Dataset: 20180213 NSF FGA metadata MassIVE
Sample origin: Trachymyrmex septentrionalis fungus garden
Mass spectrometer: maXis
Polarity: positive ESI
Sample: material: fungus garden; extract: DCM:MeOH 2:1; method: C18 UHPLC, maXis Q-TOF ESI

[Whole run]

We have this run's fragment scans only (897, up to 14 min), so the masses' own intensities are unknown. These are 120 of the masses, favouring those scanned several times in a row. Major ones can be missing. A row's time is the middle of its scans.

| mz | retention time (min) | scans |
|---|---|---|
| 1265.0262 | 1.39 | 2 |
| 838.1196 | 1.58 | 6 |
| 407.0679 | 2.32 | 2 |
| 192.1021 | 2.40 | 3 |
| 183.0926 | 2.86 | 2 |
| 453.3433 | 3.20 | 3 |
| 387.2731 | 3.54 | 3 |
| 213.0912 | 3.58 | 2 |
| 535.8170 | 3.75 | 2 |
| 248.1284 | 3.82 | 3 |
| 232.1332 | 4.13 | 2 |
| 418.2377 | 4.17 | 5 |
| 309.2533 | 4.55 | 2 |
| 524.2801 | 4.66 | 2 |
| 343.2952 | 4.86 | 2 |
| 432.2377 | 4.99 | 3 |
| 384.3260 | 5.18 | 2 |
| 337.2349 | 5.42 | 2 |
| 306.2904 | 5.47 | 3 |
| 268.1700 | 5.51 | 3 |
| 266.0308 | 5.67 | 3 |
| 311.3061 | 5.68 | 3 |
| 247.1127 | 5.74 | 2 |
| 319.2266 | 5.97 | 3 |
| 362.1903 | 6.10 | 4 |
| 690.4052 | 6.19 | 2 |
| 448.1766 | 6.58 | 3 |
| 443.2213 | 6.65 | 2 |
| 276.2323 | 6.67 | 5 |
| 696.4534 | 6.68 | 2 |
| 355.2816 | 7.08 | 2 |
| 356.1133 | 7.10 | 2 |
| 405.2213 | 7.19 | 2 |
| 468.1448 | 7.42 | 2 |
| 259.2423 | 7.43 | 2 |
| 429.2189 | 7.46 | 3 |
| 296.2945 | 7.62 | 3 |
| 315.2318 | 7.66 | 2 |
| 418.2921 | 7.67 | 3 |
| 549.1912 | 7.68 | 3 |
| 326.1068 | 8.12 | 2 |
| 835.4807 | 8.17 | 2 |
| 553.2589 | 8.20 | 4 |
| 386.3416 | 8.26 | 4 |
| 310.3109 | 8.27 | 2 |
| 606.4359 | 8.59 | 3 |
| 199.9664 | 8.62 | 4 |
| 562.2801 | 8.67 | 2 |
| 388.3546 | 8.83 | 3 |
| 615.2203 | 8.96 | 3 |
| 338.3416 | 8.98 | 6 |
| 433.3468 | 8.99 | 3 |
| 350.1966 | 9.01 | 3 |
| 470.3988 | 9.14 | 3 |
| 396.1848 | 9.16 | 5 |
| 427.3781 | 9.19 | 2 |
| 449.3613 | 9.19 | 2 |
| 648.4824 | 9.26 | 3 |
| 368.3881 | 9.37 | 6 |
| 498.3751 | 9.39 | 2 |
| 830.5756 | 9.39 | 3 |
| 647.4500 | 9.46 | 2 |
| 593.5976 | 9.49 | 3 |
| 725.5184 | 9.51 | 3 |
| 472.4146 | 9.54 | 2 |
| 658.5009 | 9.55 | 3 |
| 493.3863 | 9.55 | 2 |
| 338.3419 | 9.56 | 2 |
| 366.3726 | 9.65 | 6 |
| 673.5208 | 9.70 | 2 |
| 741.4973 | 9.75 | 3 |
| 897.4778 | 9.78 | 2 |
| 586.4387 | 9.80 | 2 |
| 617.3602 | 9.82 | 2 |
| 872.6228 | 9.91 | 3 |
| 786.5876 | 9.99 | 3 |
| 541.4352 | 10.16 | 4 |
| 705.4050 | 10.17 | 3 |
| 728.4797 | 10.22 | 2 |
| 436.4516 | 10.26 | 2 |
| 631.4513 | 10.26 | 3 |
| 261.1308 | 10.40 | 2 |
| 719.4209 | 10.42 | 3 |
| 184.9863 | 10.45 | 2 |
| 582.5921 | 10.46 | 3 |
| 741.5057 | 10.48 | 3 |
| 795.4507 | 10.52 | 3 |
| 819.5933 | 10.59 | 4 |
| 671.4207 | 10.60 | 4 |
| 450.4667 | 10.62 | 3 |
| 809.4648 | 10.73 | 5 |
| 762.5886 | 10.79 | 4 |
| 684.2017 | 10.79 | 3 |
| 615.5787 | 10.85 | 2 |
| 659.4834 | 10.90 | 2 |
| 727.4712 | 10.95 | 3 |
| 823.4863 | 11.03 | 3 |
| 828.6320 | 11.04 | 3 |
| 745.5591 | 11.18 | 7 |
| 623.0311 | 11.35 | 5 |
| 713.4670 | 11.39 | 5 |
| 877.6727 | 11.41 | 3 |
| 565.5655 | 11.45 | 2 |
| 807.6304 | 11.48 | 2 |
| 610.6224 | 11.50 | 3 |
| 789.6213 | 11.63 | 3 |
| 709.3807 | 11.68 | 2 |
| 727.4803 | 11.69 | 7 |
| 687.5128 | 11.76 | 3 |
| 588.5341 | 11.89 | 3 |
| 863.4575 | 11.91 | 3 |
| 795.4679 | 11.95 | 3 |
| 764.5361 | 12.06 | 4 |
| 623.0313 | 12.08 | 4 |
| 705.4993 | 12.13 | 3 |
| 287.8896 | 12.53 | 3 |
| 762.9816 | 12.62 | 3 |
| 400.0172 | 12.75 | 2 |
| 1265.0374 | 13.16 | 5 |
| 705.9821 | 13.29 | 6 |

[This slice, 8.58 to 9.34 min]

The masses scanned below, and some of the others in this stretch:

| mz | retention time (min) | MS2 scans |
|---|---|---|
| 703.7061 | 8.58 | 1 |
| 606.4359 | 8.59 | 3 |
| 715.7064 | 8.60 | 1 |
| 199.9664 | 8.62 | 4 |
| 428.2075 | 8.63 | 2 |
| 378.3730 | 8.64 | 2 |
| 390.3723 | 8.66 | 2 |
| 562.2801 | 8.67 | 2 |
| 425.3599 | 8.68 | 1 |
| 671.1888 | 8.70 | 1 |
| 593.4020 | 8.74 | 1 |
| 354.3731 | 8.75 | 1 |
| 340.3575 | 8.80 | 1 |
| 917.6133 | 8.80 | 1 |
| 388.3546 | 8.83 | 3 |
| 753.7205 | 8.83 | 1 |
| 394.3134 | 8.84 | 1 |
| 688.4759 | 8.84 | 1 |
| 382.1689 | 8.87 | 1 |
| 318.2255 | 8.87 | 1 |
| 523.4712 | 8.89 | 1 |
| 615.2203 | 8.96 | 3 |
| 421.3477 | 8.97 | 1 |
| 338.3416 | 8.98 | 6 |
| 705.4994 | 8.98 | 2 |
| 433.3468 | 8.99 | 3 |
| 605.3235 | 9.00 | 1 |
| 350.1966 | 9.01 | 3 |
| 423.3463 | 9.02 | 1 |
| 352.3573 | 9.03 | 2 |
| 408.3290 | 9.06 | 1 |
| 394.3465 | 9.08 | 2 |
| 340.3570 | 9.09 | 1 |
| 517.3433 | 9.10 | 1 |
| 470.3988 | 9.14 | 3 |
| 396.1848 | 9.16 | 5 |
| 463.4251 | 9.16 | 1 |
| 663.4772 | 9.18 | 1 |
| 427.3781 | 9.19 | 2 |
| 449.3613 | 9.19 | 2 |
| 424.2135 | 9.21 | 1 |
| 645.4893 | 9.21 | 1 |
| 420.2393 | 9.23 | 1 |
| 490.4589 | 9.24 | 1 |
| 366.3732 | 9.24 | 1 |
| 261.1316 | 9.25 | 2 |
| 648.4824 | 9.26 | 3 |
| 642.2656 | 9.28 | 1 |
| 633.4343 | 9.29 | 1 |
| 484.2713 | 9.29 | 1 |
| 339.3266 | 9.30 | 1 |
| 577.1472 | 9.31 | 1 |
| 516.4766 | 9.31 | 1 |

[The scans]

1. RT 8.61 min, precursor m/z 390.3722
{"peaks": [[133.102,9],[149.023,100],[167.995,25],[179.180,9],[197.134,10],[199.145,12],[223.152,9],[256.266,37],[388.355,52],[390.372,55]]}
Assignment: Tentative composition C26H48NO+. A better scan would help confirm this. Much of the strong signal is not assigned to this ion.

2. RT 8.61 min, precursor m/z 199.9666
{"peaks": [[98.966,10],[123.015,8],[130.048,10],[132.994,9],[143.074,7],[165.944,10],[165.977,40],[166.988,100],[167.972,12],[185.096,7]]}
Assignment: Composition C7H6NS3+; not identified further. A better scan would help confirm this. Much of the strong signal is not assigned to this ion.

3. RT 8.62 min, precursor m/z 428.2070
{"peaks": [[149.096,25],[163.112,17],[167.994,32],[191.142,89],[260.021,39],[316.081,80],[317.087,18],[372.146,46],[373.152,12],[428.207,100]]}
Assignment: Ion C25H34NOS2+, likely [M+H]+ of C25H33NOS2; structure open.
Peak assignments:
149.096 = C10H13O+
163.112 = C11H15O+
167.994 = C7H6NS2+
191.142 = C13H19O+
260.021 = C13H10NOS2+
316.081 = C17H18NOS2+
372.146 = C21H26NOS2+ (loss of C4H8)
428.207 = precursor

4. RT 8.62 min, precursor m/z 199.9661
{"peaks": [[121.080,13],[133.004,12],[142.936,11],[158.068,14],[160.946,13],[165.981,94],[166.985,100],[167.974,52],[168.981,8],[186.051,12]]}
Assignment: Tentative composition C7H6NS3+. A better scan would help confirm this. Much of the strong signal is not assigned to this ion.

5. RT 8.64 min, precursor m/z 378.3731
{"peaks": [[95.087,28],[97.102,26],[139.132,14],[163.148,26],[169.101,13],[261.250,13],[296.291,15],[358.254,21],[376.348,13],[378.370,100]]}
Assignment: Tentative composition C25H48NO+.

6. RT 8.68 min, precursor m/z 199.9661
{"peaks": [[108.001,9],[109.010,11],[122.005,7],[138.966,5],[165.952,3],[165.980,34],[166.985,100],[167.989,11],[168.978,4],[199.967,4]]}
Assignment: Ion C7H6NS3+, likely [M+H]+ of C7H5NS3; structure open.
Peak assignments:
109.010 = C6H5S+ (loss of CHNS2)
122.005 = C6H4NS+ (loss of CH2S2)
199.967 = precursor
Candidates for C7H5NS3 [M+H]+, with the chance of each:
2-(disulfanyl)-1,3-benzothiazole, SSc1nc2ccccc2s1 32%
none of these 68%

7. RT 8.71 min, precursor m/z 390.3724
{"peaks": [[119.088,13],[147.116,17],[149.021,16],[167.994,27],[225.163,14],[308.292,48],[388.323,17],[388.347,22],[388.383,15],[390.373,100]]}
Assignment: Tentative composition C26H48NO+. A better scan would help confirm this.

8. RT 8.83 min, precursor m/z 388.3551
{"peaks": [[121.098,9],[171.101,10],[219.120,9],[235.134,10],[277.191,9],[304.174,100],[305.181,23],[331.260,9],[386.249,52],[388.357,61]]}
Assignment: Tentative composition C26H46NO+. A better scan would help confirm this. Much of the strong signal is not assigned to this ion.

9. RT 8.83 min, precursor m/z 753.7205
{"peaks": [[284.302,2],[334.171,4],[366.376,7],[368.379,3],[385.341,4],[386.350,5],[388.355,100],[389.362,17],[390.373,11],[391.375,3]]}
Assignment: Tentative composition C48H94N2NaO2+.
Peak assignments:
385.341 = C25H46NaO+

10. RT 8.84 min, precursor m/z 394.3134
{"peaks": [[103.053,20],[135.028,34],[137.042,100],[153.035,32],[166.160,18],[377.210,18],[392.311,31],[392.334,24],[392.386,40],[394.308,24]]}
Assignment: No annotation.

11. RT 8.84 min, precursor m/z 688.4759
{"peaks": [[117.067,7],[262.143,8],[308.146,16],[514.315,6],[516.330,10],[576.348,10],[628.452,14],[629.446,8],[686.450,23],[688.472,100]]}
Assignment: Neutral losses: C2H4O2 to 628.452.

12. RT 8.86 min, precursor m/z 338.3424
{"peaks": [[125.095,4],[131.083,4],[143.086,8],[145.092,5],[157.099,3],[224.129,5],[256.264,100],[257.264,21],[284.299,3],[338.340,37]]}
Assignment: Tentative composition C22H44NO+.
Peak assignments:
125.095 = C8H13O+
256.264 = C16H34NO+ (loss of C6H10)
338.340 = precursor

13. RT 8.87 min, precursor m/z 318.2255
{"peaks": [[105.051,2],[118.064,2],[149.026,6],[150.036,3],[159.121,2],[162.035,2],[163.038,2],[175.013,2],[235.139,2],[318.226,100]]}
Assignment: Tentative formulas, best first: C20H32NS+, score 0.12.

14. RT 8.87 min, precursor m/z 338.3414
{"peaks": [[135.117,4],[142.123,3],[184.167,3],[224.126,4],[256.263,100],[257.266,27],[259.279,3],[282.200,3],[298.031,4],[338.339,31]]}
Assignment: Ion C22H44NO+, likely [M+H]+ of C22H43NO; structure open. A better scan would help confirm this.
Peak assignments:
135.117 = C10H15+
256.263 = C16H34NO+ (loss of C6H10)
338.339 = precursor
Candidates for C22H43NO [M+H]+, with the chance of each:
N-cyclohexylhexadecanamide, CCCCCCCCCCCCCCCC(=O)NC1CCCCC1 31%
none of these 69%

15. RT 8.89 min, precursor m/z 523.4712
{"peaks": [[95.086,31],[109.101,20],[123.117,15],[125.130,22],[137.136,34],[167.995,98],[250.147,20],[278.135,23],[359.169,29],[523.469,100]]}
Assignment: Fragments with one fitting formula: 123.117 C9H15+, 109.101 C8H13+, 95.086 C7H11+.

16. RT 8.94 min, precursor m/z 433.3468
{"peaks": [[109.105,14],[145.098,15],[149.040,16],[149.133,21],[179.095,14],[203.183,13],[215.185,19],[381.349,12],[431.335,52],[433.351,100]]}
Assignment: Fragments with one fitting formula: 149.133 C11H17+.

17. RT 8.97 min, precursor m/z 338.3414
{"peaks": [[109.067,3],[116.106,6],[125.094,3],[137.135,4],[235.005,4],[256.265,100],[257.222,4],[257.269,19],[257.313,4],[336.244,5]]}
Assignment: Composition C22H44NO+; not identified further. A better scan would help confirm this.

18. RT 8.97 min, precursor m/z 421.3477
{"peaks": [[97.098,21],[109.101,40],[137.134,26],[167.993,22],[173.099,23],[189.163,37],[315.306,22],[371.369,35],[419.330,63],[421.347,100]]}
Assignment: Tentative formulas, best first: C30H45O+, score 0.35. Fragments with one fitting formula: 137.134 C10H17+, 109.101 C8H13+.

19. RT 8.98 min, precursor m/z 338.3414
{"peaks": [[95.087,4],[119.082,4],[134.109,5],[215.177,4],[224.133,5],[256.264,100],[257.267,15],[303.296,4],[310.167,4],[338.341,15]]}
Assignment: Ion C22H44NO+, likely [M+H]+ of C22H43NO; structure open.
Peak assignments:
256.264 = C16H34NO+ (loss of C6H10)
338.341 = precursor
Candidates for C22H43NO [M+H]+, with the chance of each:
N-cyclohexylhexadecanamide, CCCCCCCCCCCCCCCC(=O)NC1CCCCC1 30%
none of these 70%

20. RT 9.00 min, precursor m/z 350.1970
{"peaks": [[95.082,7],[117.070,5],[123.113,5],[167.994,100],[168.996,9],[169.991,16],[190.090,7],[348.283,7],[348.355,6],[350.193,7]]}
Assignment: Ion C20H32NS2+, likely [M+H]+ of C20H31NS2; structure open. A better scan would help confirm this.
Peak assignments:
117.070 = C9H9+
167.994 = C7H6NS2+
350.193 = precursor
Candidates for C20H31NS2 [M+H]+, with the chance of each:
CCCCCCCCCCCCCSc1nc2ccccc2s1 (in silico) 12%
none of these 88%

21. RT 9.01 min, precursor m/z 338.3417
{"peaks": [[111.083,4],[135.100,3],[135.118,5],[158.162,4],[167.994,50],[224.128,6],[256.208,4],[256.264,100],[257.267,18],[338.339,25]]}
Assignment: Ion C22H44NO+, likely [M+H]+ of C22H43NO; structure open.
Peak assignments:
256.264 = C16H34NO+ (loss of C6H10)
338.339 = precursor

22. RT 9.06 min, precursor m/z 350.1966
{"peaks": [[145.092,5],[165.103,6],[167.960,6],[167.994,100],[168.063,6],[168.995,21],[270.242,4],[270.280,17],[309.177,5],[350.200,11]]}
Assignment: Ion C20H32NS2+, likely [M+H]+ of C20H31NS2; structure open. Likely class: Benzothiazoles. A better scan would help confirm this.
Peak assignments:
167.994 = C7H6NS2+
350.200 = precursor
Candidates for C20H31NS2 [M+H]+, with the chance of each:
CCCCCCCCCCCCCSc1nc2ccccc2s1 (in silico) 12%
none of these 88%

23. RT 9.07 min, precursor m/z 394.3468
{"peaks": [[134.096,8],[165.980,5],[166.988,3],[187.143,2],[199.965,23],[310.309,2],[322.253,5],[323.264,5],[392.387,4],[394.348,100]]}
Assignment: Tentative composition C28H44N+.

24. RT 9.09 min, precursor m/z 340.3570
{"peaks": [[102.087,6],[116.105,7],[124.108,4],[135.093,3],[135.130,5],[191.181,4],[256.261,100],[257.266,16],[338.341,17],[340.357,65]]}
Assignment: Ion C22H46NO+, likely [M+H]+ of C22H45NO; structure open. A better scan would help confirm this.
Peak assignments:
256.261 = C16H34NO+ (loss of C6H12)
340.357 = precursor
Candidates for C22H45NO [M+H]+, with the chance of each:
N-hexylhexadecanamide, CCCCCCCCCCCCCCCC(=O)NCCCCCC 37%
none of these 63%

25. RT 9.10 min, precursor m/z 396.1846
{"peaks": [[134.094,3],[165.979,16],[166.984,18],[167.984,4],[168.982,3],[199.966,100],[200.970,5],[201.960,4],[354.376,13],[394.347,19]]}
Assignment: Tentative composition C21H34NS3+. A better scan would help confirm this. Much of the strong signal is not assigned to this ion.

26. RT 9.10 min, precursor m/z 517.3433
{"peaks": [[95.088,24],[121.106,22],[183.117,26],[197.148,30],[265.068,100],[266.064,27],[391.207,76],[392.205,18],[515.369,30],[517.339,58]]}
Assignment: Tentative composition C31H50O4P+. A better scan would help confirm this. Much of the strong signal is not assigned to this ion.

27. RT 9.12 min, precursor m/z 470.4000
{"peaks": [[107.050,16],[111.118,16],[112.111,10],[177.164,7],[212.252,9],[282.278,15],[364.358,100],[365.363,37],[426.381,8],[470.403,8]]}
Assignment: Tentative formulas, best first: C31H52NO2+, score 0.67. Top candidate: [M+H]+ of C31H51NO2. Under C31H52NO2+: fragments: 364.358 C24H46NO+, 282.278 C18H36NO+, 177.164 C13H21+, 112.111 C7H14N+, 111.118 C8H15+.

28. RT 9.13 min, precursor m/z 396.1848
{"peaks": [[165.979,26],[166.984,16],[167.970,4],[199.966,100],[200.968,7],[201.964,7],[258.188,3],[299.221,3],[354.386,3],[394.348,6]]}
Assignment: Tentative composition C21H34NS3+. A better scan would help confirm this. Much of the strong signal is not assigned to this ion.

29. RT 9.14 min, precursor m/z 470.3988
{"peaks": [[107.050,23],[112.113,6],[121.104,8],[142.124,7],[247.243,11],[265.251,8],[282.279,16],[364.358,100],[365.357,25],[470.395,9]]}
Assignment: Tentative composition C31H52NO2+.
Peak assignments:
112.113 = C7H14N+
247.243 = C18H31+
265.251 = C18H33O+
282.279 = C18H36NO+
364.358 = C24H46NO+
470.395 = precursor

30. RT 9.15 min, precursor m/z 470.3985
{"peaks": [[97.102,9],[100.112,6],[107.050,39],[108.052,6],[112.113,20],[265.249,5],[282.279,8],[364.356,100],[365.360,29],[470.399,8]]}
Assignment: Tentative composition C31H52NO2+. Another ion of the same compound would help confirm this.
Peak assignments:
97.102 = C7H13+
100.112 = C6H14N+
107.050 = C7H7O+
282.279 = C18H36NO+
364.356 = C24H46NO+
470.399 = precursor

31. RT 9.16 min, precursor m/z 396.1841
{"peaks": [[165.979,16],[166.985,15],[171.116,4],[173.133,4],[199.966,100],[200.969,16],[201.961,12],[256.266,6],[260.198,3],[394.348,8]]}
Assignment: Tentative composition C21H34NS3+. A better scan would help confirm this. Much of the strong signal is not assigned to this ion.

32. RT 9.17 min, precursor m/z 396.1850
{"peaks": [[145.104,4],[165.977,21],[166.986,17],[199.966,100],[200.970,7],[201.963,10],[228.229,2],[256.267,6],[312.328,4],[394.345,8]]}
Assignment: Tentative composition C21H34NS3+. A better scan would help confirm this. Much of the strong signal is not assigned to this ion.

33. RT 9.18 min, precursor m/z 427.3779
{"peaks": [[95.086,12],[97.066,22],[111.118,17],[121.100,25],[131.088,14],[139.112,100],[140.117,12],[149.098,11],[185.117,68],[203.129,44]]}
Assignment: Ion C26H51O4+, likely [M+H]+ of C26H50O4; structure open. Likely class: Fatty Acyls.
Peak assignments:
95.086 = C7H11+
111.118 = C8H15+
121.100 = C9H13+
139.112 = C9H15O+
185.117 = C10H17O3+

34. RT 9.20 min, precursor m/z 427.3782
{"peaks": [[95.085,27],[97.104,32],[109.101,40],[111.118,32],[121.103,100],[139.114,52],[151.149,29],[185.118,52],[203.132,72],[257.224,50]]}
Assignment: Tentative composition C26H51O4+. Much of the strong signal is not assigned to this ion.

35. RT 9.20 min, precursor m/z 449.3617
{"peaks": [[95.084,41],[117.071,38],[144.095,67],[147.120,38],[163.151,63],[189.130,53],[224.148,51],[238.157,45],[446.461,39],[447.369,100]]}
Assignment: Elutes with scan 33, and together they fit one molecule, C26H50O4, as [M+H]+ there and [M+Na]+ here. So this ion is probably C26H50NaO4+.

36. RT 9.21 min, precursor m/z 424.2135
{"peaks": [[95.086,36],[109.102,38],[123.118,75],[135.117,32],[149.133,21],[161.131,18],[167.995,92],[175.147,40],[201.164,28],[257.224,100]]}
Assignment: Tentative formulas, best first: C22H34NO5S+, score 0.29. Fragments with one fitting formula: 149.133 C11H17+, 135.117 C10H15+, 123.118 C9H15+, 95.086 C7H11+.

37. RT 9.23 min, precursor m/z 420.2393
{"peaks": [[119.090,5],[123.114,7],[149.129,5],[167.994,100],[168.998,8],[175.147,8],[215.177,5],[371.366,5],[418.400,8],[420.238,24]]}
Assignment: Tentative composition C24H38NOS2+. A better scan would help confirm this.
Peak assignments:
119.090 = C6H15S+
167.994 = C7H6NS2+
175.147 = C13H19+
420.238 = precursor
Candidates for C24H37NOS2 [M+H]+, with the chance of each:
CCCCCCCCCCCCCCCCC(=O)Sc1nc2ccccc2s1 (in silico) 13%
none of these 87%

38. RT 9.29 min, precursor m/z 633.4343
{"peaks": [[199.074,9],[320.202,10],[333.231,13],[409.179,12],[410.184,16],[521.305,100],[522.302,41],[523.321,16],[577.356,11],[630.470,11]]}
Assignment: Not annotated.

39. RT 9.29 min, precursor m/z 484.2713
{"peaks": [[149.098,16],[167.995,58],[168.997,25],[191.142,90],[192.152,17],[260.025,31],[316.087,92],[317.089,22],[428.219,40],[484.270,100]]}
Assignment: Tentative formulas, best first: C25H42NO6S+, score 0.36.

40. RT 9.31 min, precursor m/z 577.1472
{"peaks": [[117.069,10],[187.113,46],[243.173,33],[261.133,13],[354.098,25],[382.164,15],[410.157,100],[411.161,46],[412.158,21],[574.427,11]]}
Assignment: Fragments with one fitting formula: 117.069 C9H9+.

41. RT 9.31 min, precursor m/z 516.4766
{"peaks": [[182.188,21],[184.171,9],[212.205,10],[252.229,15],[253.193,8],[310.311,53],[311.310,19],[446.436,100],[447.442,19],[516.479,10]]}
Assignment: Tentative formulas, best first: C34H62NO2+, score 0.46.

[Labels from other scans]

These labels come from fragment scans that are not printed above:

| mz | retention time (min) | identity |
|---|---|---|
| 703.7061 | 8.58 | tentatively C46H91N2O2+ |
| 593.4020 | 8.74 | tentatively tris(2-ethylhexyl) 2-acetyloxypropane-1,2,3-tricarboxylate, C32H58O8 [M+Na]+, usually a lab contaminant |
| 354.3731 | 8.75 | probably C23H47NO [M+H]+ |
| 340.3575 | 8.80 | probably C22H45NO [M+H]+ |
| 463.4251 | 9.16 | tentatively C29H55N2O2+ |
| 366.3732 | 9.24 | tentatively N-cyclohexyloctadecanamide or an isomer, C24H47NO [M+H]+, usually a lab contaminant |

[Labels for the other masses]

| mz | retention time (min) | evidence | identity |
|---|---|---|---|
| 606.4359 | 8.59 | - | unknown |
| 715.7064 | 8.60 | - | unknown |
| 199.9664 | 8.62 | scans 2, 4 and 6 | probably C7H5NS3 [M+H]+ |
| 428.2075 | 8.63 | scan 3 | probably C25H33NOS2 [M+H]+ |
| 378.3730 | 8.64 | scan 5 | tentatively C25H48NO+ |
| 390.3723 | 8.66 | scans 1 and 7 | tentatively C26H48NO+ (the spectrum may be mixed) |
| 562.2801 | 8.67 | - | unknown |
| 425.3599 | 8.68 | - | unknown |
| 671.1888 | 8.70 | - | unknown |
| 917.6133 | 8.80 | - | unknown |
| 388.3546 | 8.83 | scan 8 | tentatively C26H46NO+ (the spectrum may be mixed) |
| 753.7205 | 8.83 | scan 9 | tentatively C48H94N2NaO2+ |
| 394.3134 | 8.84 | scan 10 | unknown |
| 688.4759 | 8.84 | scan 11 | unknown |
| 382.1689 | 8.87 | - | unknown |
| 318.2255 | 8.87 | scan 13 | unknown |
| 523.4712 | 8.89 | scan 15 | unknown |
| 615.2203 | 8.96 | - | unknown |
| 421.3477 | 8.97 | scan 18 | unknown |
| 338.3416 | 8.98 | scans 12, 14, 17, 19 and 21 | probably C22H43NO [M+H]+ |
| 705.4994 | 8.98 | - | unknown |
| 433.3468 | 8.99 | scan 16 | unknown |
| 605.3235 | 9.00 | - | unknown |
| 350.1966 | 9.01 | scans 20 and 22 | probably C20H31NS2 [M+H]+ |
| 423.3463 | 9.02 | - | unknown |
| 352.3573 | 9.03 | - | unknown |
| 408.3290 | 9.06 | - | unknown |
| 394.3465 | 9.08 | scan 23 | tentatively C28H44N+ |
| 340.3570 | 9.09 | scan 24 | probably C22H45NO [M+H]+ |
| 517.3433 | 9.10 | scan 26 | tentatively C31H50O4P+ (the spectrum may be mixed) |
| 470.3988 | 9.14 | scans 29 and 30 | tentatively C31H52NO2+ |
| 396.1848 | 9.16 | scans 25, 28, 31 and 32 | tentatively C21H34NS3+ (the spectrum may be mixed) |
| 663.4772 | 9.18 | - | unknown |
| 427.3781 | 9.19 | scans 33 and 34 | probably C26H50O4 [M+H]+ |
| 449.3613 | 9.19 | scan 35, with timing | probably [M+Na]+ of the molecule that gives 427.3781 (C26H50O4) |
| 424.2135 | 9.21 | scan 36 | unknown |
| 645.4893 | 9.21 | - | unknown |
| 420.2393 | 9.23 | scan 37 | tentatively C24H38NOS2+ |
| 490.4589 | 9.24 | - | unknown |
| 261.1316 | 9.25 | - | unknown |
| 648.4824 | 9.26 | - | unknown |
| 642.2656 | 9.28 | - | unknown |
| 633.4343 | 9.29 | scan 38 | unknown |
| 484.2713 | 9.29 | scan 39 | unknown |
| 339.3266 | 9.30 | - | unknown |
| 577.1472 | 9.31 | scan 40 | unknown |
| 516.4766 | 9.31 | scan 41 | unknown |

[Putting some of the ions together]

- At 9.19 min, 2 masses probably come from one molecule, C26H50O4: 427.3781 [M+H]+ and 449.3613 [M+Na]+.